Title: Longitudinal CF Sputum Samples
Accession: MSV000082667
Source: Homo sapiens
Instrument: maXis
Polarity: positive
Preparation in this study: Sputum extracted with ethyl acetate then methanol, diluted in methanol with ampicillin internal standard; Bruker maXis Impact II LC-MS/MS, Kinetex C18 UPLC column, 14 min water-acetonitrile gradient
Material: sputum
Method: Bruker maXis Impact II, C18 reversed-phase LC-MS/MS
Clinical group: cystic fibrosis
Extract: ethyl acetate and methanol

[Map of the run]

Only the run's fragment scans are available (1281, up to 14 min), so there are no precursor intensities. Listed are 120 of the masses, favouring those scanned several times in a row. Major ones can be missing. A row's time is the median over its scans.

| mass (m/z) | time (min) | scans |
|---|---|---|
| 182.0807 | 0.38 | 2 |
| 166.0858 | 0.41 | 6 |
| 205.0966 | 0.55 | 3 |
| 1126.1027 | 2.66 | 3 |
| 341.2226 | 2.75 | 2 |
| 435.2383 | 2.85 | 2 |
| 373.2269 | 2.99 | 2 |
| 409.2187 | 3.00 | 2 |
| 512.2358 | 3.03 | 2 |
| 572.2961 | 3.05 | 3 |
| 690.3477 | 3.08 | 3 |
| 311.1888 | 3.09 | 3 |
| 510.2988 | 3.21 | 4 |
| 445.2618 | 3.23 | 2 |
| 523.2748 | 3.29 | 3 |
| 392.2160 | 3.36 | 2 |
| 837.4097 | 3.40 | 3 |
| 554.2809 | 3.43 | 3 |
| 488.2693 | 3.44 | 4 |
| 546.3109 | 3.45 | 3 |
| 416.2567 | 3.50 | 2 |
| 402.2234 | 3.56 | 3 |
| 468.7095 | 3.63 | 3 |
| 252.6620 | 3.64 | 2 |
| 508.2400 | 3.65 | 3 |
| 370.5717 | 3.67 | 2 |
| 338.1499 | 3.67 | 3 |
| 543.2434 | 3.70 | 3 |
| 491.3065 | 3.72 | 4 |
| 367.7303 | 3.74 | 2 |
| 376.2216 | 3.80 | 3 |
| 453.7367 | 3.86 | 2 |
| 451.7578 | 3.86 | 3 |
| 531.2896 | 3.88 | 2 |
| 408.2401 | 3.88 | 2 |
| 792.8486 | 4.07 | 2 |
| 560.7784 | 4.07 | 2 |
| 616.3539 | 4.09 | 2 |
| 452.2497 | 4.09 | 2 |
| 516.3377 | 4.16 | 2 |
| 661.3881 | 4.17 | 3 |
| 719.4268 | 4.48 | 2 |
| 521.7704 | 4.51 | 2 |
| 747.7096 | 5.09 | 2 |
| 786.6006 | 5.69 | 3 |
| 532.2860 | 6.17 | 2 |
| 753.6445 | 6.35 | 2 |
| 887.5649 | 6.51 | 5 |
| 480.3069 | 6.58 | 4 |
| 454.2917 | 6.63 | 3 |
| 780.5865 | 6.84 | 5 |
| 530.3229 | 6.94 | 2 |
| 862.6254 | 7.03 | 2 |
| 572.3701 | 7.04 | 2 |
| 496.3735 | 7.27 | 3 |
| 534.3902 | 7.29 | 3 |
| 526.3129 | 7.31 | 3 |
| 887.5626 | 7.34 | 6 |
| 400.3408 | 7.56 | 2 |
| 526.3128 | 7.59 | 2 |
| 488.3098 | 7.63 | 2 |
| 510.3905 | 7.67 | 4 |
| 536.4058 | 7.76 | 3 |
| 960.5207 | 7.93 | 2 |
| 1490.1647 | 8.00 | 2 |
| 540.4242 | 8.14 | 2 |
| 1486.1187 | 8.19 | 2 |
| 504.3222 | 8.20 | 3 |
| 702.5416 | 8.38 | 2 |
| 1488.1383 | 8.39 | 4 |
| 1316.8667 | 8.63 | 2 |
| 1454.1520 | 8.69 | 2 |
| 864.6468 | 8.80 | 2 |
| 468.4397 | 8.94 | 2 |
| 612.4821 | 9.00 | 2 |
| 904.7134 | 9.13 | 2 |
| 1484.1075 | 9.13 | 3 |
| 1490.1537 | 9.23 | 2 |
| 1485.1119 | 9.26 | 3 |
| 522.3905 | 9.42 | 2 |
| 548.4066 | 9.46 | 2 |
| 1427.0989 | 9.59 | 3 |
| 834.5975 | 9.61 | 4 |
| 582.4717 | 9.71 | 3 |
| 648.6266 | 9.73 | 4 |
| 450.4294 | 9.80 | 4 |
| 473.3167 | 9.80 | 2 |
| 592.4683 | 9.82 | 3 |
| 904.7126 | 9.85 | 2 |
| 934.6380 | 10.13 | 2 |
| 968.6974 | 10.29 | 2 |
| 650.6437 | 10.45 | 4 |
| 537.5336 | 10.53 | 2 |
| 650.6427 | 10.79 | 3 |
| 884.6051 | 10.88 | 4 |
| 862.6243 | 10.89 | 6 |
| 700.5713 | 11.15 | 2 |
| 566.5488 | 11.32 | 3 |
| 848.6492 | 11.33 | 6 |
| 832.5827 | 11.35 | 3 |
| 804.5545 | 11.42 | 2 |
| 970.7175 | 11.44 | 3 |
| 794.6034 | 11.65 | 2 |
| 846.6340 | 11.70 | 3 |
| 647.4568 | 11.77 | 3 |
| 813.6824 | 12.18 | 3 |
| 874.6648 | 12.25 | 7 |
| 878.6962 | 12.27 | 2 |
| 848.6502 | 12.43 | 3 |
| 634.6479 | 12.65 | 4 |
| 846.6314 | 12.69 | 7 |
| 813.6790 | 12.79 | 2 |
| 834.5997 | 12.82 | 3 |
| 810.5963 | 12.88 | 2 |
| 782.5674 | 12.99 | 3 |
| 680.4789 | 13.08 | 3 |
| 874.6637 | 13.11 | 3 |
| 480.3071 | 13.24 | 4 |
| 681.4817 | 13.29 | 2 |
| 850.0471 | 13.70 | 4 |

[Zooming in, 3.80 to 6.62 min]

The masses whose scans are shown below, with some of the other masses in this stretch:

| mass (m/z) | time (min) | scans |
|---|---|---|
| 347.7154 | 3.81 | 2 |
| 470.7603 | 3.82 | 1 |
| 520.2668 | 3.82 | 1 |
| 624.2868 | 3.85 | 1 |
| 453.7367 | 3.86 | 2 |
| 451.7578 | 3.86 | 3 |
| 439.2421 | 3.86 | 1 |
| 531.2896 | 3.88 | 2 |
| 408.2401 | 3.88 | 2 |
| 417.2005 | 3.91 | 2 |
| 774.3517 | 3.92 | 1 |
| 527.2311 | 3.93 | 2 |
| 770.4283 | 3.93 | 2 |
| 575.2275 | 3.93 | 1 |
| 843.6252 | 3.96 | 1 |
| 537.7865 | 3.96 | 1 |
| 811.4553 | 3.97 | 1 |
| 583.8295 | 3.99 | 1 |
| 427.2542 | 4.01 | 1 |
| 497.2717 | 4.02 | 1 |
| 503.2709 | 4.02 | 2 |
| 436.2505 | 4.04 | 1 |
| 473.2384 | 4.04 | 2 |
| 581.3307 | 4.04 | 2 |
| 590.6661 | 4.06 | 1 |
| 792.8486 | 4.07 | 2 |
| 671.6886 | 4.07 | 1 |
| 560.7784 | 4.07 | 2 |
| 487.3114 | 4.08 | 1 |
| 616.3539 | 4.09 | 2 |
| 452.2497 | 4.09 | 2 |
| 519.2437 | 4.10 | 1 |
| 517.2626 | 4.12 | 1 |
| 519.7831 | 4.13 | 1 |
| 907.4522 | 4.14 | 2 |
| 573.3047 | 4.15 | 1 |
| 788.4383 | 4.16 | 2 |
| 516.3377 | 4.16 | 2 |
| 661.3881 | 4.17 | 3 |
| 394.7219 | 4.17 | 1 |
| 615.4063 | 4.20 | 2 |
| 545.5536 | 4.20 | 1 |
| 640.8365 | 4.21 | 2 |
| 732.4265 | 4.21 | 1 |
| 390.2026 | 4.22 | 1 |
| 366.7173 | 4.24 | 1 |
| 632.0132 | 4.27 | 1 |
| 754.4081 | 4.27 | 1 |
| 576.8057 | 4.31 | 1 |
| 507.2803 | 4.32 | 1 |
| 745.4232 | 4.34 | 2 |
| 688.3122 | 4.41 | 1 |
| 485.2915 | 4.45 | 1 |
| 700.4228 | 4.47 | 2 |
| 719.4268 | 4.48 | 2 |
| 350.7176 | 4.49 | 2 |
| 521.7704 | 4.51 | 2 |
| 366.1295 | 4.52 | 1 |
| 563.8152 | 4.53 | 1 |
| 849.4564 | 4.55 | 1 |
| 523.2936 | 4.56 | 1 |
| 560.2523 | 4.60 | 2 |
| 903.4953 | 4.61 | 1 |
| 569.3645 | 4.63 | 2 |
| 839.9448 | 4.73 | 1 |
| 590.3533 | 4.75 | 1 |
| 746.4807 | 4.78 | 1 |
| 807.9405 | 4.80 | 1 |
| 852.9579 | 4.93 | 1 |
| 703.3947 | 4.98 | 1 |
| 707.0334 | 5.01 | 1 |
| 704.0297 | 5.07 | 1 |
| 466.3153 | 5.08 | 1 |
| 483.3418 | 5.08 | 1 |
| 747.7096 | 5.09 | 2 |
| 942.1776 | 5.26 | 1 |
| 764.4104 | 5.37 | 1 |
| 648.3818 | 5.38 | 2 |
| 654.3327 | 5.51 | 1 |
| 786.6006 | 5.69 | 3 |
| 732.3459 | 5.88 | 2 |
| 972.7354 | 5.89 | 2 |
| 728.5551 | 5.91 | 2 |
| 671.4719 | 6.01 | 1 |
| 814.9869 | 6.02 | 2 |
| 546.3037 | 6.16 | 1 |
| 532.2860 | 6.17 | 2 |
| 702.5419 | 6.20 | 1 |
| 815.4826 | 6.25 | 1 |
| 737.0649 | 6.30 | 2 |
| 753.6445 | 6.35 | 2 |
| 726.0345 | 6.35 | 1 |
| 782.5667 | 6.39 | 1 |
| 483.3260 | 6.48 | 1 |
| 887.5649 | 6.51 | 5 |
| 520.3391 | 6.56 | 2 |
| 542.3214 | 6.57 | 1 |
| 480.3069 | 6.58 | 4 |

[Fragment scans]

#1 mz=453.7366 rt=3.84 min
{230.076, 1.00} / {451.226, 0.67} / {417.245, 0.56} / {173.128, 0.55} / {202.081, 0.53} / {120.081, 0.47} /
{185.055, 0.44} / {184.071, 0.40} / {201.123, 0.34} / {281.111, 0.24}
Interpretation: By mass alone: 173.128 C8H17N2O2+, 120.081 C8H10N+. Commonly read as 120.081 (phenylalanine immonium), though other structures fit. No formula scored well. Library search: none.

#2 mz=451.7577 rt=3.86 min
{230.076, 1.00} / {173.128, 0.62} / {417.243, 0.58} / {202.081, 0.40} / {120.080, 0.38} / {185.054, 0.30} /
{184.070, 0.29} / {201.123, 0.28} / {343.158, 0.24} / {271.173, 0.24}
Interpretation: By mass alone: 120.080 C8H10N+. Commonly read as 120.080 (phenylalanine immonium), though other structures fit. No formula scored well. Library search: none.

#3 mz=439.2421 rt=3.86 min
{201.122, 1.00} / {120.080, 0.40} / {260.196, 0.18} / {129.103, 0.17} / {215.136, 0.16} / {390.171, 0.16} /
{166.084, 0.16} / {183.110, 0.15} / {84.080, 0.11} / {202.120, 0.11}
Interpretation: By mass alone: 120.080 C8H10N+, 84.080 C5H10N+. Commonly read as 120.080 (phenylalanine immonium), though other structures fit. No formula scored well. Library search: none.

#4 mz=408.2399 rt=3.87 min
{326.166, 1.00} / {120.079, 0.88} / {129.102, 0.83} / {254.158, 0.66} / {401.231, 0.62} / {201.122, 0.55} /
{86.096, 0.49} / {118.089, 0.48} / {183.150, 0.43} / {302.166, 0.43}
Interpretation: By mass alone: 86.096 C5H12N+. Commonly read as 86.096 (leucine or isoleucine immonium), though other structures fit. No formula scored well. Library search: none.

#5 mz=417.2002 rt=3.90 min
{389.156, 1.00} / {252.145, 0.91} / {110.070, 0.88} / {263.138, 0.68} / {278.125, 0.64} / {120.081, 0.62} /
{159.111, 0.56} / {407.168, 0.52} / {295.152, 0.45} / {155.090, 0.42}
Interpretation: By mass alone: 120.081 C8H10N+, 110.070 C5H8N3+. Commonly read as 120.081 (phenylalanine immonium), 110.070 (histidine immonium), though other structures fit. No formula scored well. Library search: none.

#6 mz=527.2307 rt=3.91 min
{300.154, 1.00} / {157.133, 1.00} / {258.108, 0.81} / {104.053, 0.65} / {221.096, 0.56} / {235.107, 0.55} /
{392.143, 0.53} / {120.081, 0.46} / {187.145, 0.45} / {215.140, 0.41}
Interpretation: No formula scored well. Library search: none.

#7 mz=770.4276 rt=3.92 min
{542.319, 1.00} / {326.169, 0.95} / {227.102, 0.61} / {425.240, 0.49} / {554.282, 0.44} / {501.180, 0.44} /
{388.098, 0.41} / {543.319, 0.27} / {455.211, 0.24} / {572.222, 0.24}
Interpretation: Likely formula C35H59N7O12 ([M+H]+, ion C35H60N7O12+).
Annotated peaks: 554.282: C25H40N5O9+; 501.180: C20H29N4O11+; 227.102: C10H15N2O4+

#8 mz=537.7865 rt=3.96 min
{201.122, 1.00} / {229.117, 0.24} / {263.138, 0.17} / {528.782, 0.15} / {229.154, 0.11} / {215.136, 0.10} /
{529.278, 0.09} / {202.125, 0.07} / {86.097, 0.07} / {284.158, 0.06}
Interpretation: By mass alone: 86.097 C5H12N+. No formula scored well. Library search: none.

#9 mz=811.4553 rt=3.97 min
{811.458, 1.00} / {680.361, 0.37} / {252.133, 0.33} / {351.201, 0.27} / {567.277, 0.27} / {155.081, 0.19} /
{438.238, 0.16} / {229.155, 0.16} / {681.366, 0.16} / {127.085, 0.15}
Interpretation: Tentative composition C37H63N8O12+.
Annotated peaks: 811.458: C37H63N8O12+ precursor; 252.133: C12H18N3O3+; 155.081: C7H11N2O2+

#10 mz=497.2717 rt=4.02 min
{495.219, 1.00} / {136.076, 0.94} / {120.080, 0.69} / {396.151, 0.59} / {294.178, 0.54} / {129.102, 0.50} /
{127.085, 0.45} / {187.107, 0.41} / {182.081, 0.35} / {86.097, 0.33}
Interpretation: By mass alone: 136.076 C8H10NO+, 120.080 C8H10N+, 86.097 C5H12N+. Commonly read as 136.076 (tyrosine immonium), 120.080 (phenylalanine immonium), 86.097 (leucine or isoleucine immonium), though other structures fit. No formula scored well. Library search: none.

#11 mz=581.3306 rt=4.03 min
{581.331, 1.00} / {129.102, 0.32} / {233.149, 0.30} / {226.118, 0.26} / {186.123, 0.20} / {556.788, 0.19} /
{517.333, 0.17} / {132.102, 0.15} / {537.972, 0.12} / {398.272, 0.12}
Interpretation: By mass alone: 132.102 C6H14NO2+, 129.102 C6H13N2O+. No formula scored well. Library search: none.

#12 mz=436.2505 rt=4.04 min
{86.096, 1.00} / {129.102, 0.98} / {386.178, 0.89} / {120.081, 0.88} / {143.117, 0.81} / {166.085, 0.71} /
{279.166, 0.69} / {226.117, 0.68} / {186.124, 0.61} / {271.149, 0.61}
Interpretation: By mass alone: 120.081 C8H10N+, 86.096 C5H12N+. Commonly read as 120.081 (phenylalanine immonium), 86.096 (leucine or isoleucine immonium), though other structures fit. No formula scored well. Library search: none.

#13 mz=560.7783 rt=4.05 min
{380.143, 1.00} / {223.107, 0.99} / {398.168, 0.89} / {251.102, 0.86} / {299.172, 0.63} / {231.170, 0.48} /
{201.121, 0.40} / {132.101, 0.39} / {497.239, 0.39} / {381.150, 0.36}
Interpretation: No formula scored well. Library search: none.

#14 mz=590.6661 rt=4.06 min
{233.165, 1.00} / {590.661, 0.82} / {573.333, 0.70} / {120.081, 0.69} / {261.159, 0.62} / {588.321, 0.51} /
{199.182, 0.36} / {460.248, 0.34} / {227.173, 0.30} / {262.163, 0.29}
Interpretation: By mass alone: 120.081 C8H10N+. Commonly read as 120.081 (phenylalanine immonium), though other structures fit. No formula scored well. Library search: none.

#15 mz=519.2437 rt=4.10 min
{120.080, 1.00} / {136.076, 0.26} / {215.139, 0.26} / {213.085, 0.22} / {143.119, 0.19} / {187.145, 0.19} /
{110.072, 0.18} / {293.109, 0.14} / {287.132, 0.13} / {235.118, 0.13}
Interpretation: By mass alone: 136.076 C8H10NO+, 120.080 C8H10N+. Commonly read as 136.076 (tyrosine immonium), 120.080 (phenylalanine immonium), though other structures fit. No formula scored well. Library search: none.

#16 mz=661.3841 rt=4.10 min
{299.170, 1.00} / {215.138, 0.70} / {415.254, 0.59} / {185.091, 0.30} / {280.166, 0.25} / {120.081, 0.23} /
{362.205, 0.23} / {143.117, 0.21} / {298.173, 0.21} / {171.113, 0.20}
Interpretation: By mass alone: 120.081 C8H10N+. Commonly read as 120.081 (phenylalanine immonium), though other structures fit. No formula scored well. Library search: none.

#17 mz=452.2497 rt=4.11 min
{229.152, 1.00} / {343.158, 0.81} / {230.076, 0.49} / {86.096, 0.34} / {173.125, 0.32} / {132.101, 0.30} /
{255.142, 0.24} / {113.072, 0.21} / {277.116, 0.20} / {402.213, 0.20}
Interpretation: Tentative composition C20H38NO10+. This spectrum alone may not be enough to confirm it.

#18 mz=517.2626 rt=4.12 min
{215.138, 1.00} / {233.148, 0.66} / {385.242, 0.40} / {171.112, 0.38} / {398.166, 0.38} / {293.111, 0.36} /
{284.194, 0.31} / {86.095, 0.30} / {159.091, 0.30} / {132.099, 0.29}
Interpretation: By mass alone: 171.112 C8H15N2O2+, 159.091 C10H11N2+, 86.095 C5H12N+. Commonly read as 159.091 (tryptophan immonium), 86.095 (leucine or isoleucine immonium), though other structures fit. No formula scored well. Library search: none.

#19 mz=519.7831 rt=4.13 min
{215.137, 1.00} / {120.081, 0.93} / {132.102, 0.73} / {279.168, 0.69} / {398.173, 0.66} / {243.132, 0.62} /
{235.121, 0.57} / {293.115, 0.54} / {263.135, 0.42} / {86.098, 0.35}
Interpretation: By mass alone: 132.102 C6H14NO2+, 120.081 C8H10N+. Commonly read as 120.081 (phenylalanine immonium), though other structures fit. No formula scored well. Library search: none.

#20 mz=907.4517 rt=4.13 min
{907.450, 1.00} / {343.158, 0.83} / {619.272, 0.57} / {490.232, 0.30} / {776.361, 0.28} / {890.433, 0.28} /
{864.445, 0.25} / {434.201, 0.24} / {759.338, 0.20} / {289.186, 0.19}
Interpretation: Precursor loses HNCO to 864.445. No formula scored well. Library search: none.

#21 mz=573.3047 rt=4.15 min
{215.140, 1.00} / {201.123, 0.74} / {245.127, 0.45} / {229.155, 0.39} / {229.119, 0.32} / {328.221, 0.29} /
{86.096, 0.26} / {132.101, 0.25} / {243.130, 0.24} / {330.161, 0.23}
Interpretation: By mass alone: 86.096 C5H12N+. Commonly read as 86.096 (leucine or isoleucine immonium), though other structures fit. No formula scored well. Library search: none.

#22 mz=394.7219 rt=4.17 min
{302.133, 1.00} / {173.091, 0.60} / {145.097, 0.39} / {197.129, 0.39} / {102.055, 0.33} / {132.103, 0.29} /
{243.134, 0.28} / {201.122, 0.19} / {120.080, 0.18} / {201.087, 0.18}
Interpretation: By mass alone: 173.091 C7H13N2O3+, 145.097 C6H13N2O2+, 120.080 C8H10N+, 102.055 C4H8NO2+. Commonly read as 120.080 (phenylalanine immonium), though other structures fit. No formula scored well. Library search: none.

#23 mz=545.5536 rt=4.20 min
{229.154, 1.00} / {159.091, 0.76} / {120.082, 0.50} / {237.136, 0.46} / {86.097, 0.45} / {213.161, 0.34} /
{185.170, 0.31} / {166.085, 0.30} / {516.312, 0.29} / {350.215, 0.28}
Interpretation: By mass alone: 159.091 C10H11N2+. Commonly read as 159.091 (tryptophan immonium), though other structures fit. No formula scored well. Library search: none.

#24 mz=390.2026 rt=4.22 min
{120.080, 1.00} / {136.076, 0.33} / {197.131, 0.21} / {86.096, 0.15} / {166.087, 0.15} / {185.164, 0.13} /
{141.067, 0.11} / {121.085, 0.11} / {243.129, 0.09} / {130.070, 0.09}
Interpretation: Tentative composition C20H28N3O5+. A better scan would help confirm this.
Annotated peaks: 185.164: C10H21N2O+; 136.076: C8H10NO+; 120.080: C8H10N+; 86.096: C5H12N+

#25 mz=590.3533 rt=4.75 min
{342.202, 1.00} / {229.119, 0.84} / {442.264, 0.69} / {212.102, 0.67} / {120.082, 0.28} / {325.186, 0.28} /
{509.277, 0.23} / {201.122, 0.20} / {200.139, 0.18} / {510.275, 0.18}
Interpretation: No formula scored well. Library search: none.

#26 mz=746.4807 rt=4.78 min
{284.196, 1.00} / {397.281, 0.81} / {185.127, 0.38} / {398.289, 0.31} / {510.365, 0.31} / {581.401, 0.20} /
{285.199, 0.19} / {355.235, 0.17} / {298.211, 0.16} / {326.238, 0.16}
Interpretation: Tentative composition C38H64N7O8+.
Annotated peaks: 397.281: C20H37N4O4+; 326.238: C12H32N5O5+; 298.211: C15H28N3O3+; 284.196: C14H26N3O3+; 185.127: C9H17N2O2+

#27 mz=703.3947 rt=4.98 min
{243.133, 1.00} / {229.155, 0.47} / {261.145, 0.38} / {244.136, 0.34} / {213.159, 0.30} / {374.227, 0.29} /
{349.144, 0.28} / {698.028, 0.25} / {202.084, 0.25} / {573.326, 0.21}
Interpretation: No formula scored well. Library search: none.

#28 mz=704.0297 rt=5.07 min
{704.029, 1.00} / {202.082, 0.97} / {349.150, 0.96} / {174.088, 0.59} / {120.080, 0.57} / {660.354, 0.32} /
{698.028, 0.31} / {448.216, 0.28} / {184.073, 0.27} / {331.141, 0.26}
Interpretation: By mass alone: 120.080 C8H10N+. Commonly read as 120.080 (phenylalanine immonium), though other structures fit. No formula scored well. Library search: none.

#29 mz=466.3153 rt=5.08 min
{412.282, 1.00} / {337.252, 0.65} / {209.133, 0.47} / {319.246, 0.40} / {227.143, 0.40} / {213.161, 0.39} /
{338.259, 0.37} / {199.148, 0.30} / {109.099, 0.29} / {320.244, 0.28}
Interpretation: [M+H]+ of C26H43NO6, probably glycocholic acid, CC(CCC(=O)NCC(=O)O)C1CCC2C3C(O)CC4CC(O)CCC4(C)C3CC(O)C12C. Class: Steroids and steroid derivatives.
Annotated peaks: 412.282: C26H38NO3+; 338.259: C24H34O+•; 337.252: C24H33O+; 320.244: C16H34NO5+; 319.246: C17H35O5+; 227.143: C16H19O+; 199.148: C15H19+
Chance of each structure for C26H43NO6 [M+H]+: glycocholic acid, CC(CCC(=O)NCC(=O)O)C1CCC2C3C(O)CC4CC(O)CCC4(C)C3CC(O)C12C (83%); none of these (17%)

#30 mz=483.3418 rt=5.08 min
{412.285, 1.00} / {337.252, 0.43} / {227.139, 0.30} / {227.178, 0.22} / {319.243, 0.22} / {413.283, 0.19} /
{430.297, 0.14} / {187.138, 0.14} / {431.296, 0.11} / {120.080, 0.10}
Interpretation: Likely formula C26H43NO6 ([M+NH4]+, ion C26H47N2O6+). Class: Steroids and steroid derivatives.
Annotated peaks: 412.285: C26H38NO3+; 337.252: C24H33O+; 227.178: C17H23+; 227.139: C11H19N2O3+; 120.080: C8H10N+
Chance of each structure for C26H43NO6 [M+NH4]+: CC(CCC(=O)NCC(=O)O)C1CCC2C3CC(O)C4C(O)CCCC4(C)C3CC(O)C12C (5%); CC(CCC(=O)NCC(=O)O)C1CCC2C3CC(O)C4CC(O)CCC4(C)C3CC(O)C12C (4%); CC(CCC(=O)O)C1CCC2C3C(O)CC4CC(OC(=O)CN)CCC4(C)C3CC(O)C12C (3%); none of these (88%)

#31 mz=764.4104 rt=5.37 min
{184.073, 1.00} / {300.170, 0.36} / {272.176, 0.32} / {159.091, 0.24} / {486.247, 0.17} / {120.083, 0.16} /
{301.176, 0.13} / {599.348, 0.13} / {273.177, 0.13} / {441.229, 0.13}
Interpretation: By mass alone: 159.091 C10H11N2+. Commonly read as 159.091 (tryptophan immonium), though other structures fit. No formula scored well. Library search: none.

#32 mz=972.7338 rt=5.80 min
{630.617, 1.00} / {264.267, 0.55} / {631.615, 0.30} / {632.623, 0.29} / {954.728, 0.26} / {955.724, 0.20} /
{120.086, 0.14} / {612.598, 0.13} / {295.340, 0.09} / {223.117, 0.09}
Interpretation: Likely the lipid Hex2Cer 42:2;O2 (C54H101NO13, [M+H]+).
Annotated peaks: 955.724: C54H101NO12+•; 630.617: C42H80NO2+; 264.267: C18H34N+; 223.117: C9H19O6+

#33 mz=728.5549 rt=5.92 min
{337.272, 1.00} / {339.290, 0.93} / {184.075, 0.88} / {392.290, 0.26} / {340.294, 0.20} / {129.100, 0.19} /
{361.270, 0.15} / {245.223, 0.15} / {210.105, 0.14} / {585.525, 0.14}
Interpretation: Tentative composition C41H79NO7P+. Class: Glycerophospholipids.
Annotated peaks: 585.525: C39H69O3+; 392.290: C20H43NO4P+; 339.290: C24H37N+•; 337.272: C21H37O3+

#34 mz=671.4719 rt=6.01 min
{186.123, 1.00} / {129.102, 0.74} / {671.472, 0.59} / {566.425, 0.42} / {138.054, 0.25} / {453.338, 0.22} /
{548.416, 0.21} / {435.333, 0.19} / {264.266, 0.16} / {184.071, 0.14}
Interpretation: Likely formula C33H62N6O8 ([M+H]+, ion C33H63N6O8+).
Annotated peaks: 671.472: C33H63N6O8+ precursor; 566.425: C30H56N5O5+; 453.338: C19H45N6O6+; 435.333: C24H43N4O3+; 186.123: C8H16N3O2+; 138.054: C7H8NO2+; 129.102: C6H13N2O+

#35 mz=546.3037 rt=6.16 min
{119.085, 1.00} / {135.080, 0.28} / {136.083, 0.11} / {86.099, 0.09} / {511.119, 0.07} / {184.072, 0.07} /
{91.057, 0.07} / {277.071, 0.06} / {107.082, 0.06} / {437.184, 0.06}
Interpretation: By mass alone: 135.080 C9H11O+, 119.085 C9H11+. No formula scored well. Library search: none.

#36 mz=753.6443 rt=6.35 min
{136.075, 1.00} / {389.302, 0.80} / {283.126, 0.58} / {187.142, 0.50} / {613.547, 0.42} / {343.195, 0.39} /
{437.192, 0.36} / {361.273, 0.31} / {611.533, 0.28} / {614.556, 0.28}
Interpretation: By mass alone: 136.075 C8H10NO+. Commonly read as 136.075 (tyrosine immonium), though other structures fit. No formula scored well. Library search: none.

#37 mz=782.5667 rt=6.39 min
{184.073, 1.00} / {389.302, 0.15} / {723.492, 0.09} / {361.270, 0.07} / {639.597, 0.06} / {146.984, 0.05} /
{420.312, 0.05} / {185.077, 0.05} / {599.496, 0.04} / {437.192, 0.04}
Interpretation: Likely the lipid PC 36:4 (C44H80NO8P, [M+H]+).
Annotated peaks: 723.492: C41H72O8P+; 389.302: C25H41O3+; 146.984: C4H4O4P+

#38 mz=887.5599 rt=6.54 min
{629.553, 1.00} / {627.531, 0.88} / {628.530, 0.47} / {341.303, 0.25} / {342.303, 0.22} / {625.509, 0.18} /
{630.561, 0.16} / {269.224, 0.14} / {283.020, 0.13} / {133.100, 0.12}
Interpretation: Tentative composition C47H84O13P+. Class: Glycerophospholipids.
Annotated peaks: 627.531: C41H71O4+; 341.303: C21H41O3+; 283.020: C8H12O9P+; 133.100: C10H13+

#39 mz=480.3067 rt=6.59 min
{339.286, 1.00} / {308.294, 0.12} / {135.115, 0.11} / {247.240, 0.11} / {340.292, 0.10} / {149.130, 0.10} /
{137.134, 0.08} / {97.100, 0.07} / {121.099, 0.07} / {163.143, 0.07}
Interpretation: Ion formula C23H47NO7P+; adduct and structure open.

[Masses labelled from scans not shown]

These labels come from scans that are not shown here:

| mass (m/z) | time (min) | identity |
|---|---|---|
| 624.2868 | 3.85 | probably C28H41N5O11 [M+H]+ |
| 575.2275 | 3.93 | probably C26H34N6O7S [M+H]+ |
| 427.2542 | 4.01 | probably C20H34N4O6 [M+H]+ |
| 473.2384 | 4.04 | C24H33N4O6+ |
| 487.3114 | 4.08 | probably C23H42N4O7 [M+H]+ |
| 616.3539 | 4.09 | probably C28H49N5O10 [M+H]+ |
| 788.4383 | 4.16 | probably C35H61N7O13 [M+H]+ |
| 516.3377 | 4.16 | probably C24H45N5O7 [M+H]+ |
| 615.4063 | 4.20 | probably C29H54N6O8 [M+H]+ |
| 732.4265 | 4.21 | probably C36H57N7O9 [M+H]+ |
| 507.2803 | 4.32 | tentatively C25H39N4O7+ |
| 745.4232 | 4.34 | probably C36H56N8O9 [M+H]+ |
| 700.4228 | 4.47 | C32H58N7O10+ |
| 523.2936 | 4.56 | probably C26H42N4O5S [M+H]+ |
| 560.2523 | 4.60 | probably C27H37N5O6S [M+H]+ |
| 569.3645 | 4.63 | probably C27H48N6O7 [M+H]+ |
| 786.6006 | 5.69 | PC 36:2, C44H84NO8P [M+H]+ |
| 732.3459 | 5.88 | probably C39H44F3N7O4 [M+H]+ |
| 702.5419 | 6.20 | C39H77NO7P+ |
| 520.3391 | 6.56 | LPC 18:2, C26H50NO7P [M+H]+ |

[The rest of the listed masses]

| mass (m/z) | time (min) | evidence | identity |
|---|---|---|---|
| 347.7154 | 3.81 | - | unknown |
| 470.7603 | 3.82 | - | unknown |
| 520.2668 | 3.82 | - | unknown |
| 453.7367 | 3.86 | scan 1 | unknown |
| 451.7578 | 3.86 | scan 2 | unknown |
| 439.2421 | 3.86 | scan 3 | unknown |
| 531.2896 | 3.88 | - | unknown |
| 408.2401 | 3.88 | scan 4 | unknown |
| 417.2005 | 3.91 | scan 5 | unknown |
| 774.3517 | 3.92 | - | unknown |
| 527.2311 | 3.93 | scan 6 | unknown |
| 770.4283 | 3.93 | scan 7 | probably C35H59N7O12 [M+H]+ |
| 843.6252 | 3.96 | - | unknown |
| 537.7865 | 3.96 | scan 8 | unknown |
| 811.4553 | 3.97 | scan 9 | tentatively C37H63N8O12+ |
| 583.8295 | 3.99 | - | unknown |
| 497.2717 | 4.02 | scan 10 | unknown |
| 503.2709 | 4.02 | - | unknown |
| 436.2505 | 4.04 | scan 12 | unknown |
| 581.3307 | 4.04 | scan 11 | unknown |
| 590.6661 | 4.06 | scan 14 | unknown |
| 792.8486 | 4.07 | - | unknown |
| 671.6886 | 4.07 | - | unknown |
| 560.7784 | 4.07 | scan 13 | unknown |
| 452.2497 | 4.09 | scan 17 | tentatively C20H38NO10+ |
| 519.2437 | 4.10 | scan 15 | unknown |
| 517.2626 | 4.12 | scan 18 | unknown |
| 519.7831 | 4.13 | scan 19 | unknown |
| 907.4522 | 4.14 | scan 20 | unknown |
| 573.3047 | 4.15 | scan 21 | unknown |
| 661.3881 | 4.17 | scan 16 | unknown |
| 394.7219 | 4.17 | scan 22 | unknown |
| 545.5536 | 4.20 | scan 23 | unknown |
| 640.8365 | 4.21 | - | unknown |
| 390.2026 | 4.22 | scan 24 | tentatively C20H28N3O5+ |
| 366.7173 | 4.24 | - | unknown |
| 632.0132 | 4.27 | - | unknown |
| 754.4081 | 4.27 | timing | probably [M+Na]+ of the molecule that gives 732.4265 (C36H57N7O9) |
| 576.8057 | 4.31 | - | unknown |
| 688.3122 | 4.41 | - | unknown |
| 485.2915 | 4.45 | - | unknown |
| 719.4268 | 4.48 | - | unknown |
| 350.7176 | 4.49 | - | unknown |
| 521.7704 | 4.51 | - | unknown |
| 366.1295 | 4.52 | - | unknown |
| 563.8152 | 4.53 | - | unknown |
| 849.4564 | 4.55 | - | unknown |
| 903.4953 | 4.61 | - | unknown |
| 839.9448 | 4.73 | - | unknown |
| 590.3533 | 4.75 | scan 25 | unknown |
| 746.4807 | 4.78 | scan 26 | tentatively C38H64N7O8+ |
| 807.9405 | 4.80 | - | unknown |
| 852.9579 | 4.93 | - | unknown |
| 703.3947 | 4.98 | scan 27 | unknown |
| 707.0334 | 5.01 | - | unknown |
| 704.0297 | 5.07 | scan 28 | unknown |
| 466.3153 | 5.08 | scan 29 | likely glycocholic acid, C26H43NO6 [M+H]+ |
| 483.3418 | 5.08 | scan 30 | probably C26H43NO6 [M+NH4]+ |
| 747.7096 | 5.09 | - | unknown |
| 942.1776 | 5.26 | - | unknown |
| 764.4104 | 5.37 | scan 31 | unknown |
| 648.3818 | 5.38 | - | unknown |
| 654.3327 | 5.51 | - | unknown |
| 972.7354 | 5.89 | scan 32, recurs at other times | likely Hex2Cer 42:2;O2, C54H101NO13 [M+H]+ (perhaps background, or a peak's tail) |
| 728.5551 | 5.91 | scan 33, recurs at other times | tentatively C41H79NO7P+ (perhaps background, or a peak's tail) |
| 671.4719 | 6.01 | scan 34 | probably C33H62N6O8 [M+H]+ |
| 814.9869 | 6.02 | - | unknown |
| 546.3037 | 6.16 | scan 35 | unknown |
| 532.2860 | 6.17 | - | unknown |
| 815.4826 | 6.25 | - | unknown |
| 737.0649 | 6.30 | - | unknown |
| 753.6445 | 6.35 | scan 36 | unknown |
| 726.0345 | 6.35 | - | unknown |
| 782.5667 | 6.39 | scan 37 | likely PC 36:4, C44H80NO8P [M+H]+ |
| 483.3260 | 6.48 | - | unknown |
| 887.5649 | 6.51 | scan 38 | tentatively C47H84O13P+ |
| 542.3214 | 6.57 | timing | probably [M+Na]+ of the molecule that gives 520.3391 (LPC 18:2) |
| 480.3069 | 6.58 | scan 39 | probably C23H47NO7P+ |

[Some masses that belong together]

- At 4.21 min, 2 masses probably come from one molecule, C36H57N7O9: 732.4265 [M+H]+ and 754.4081 [M+Na]+.
- At 6.56 min, 2 masses probably come from one molecule, LPC 18:2 (C26H50NO7P): 520.3391 [M+H]+ and 542.3214 [M+Na]+.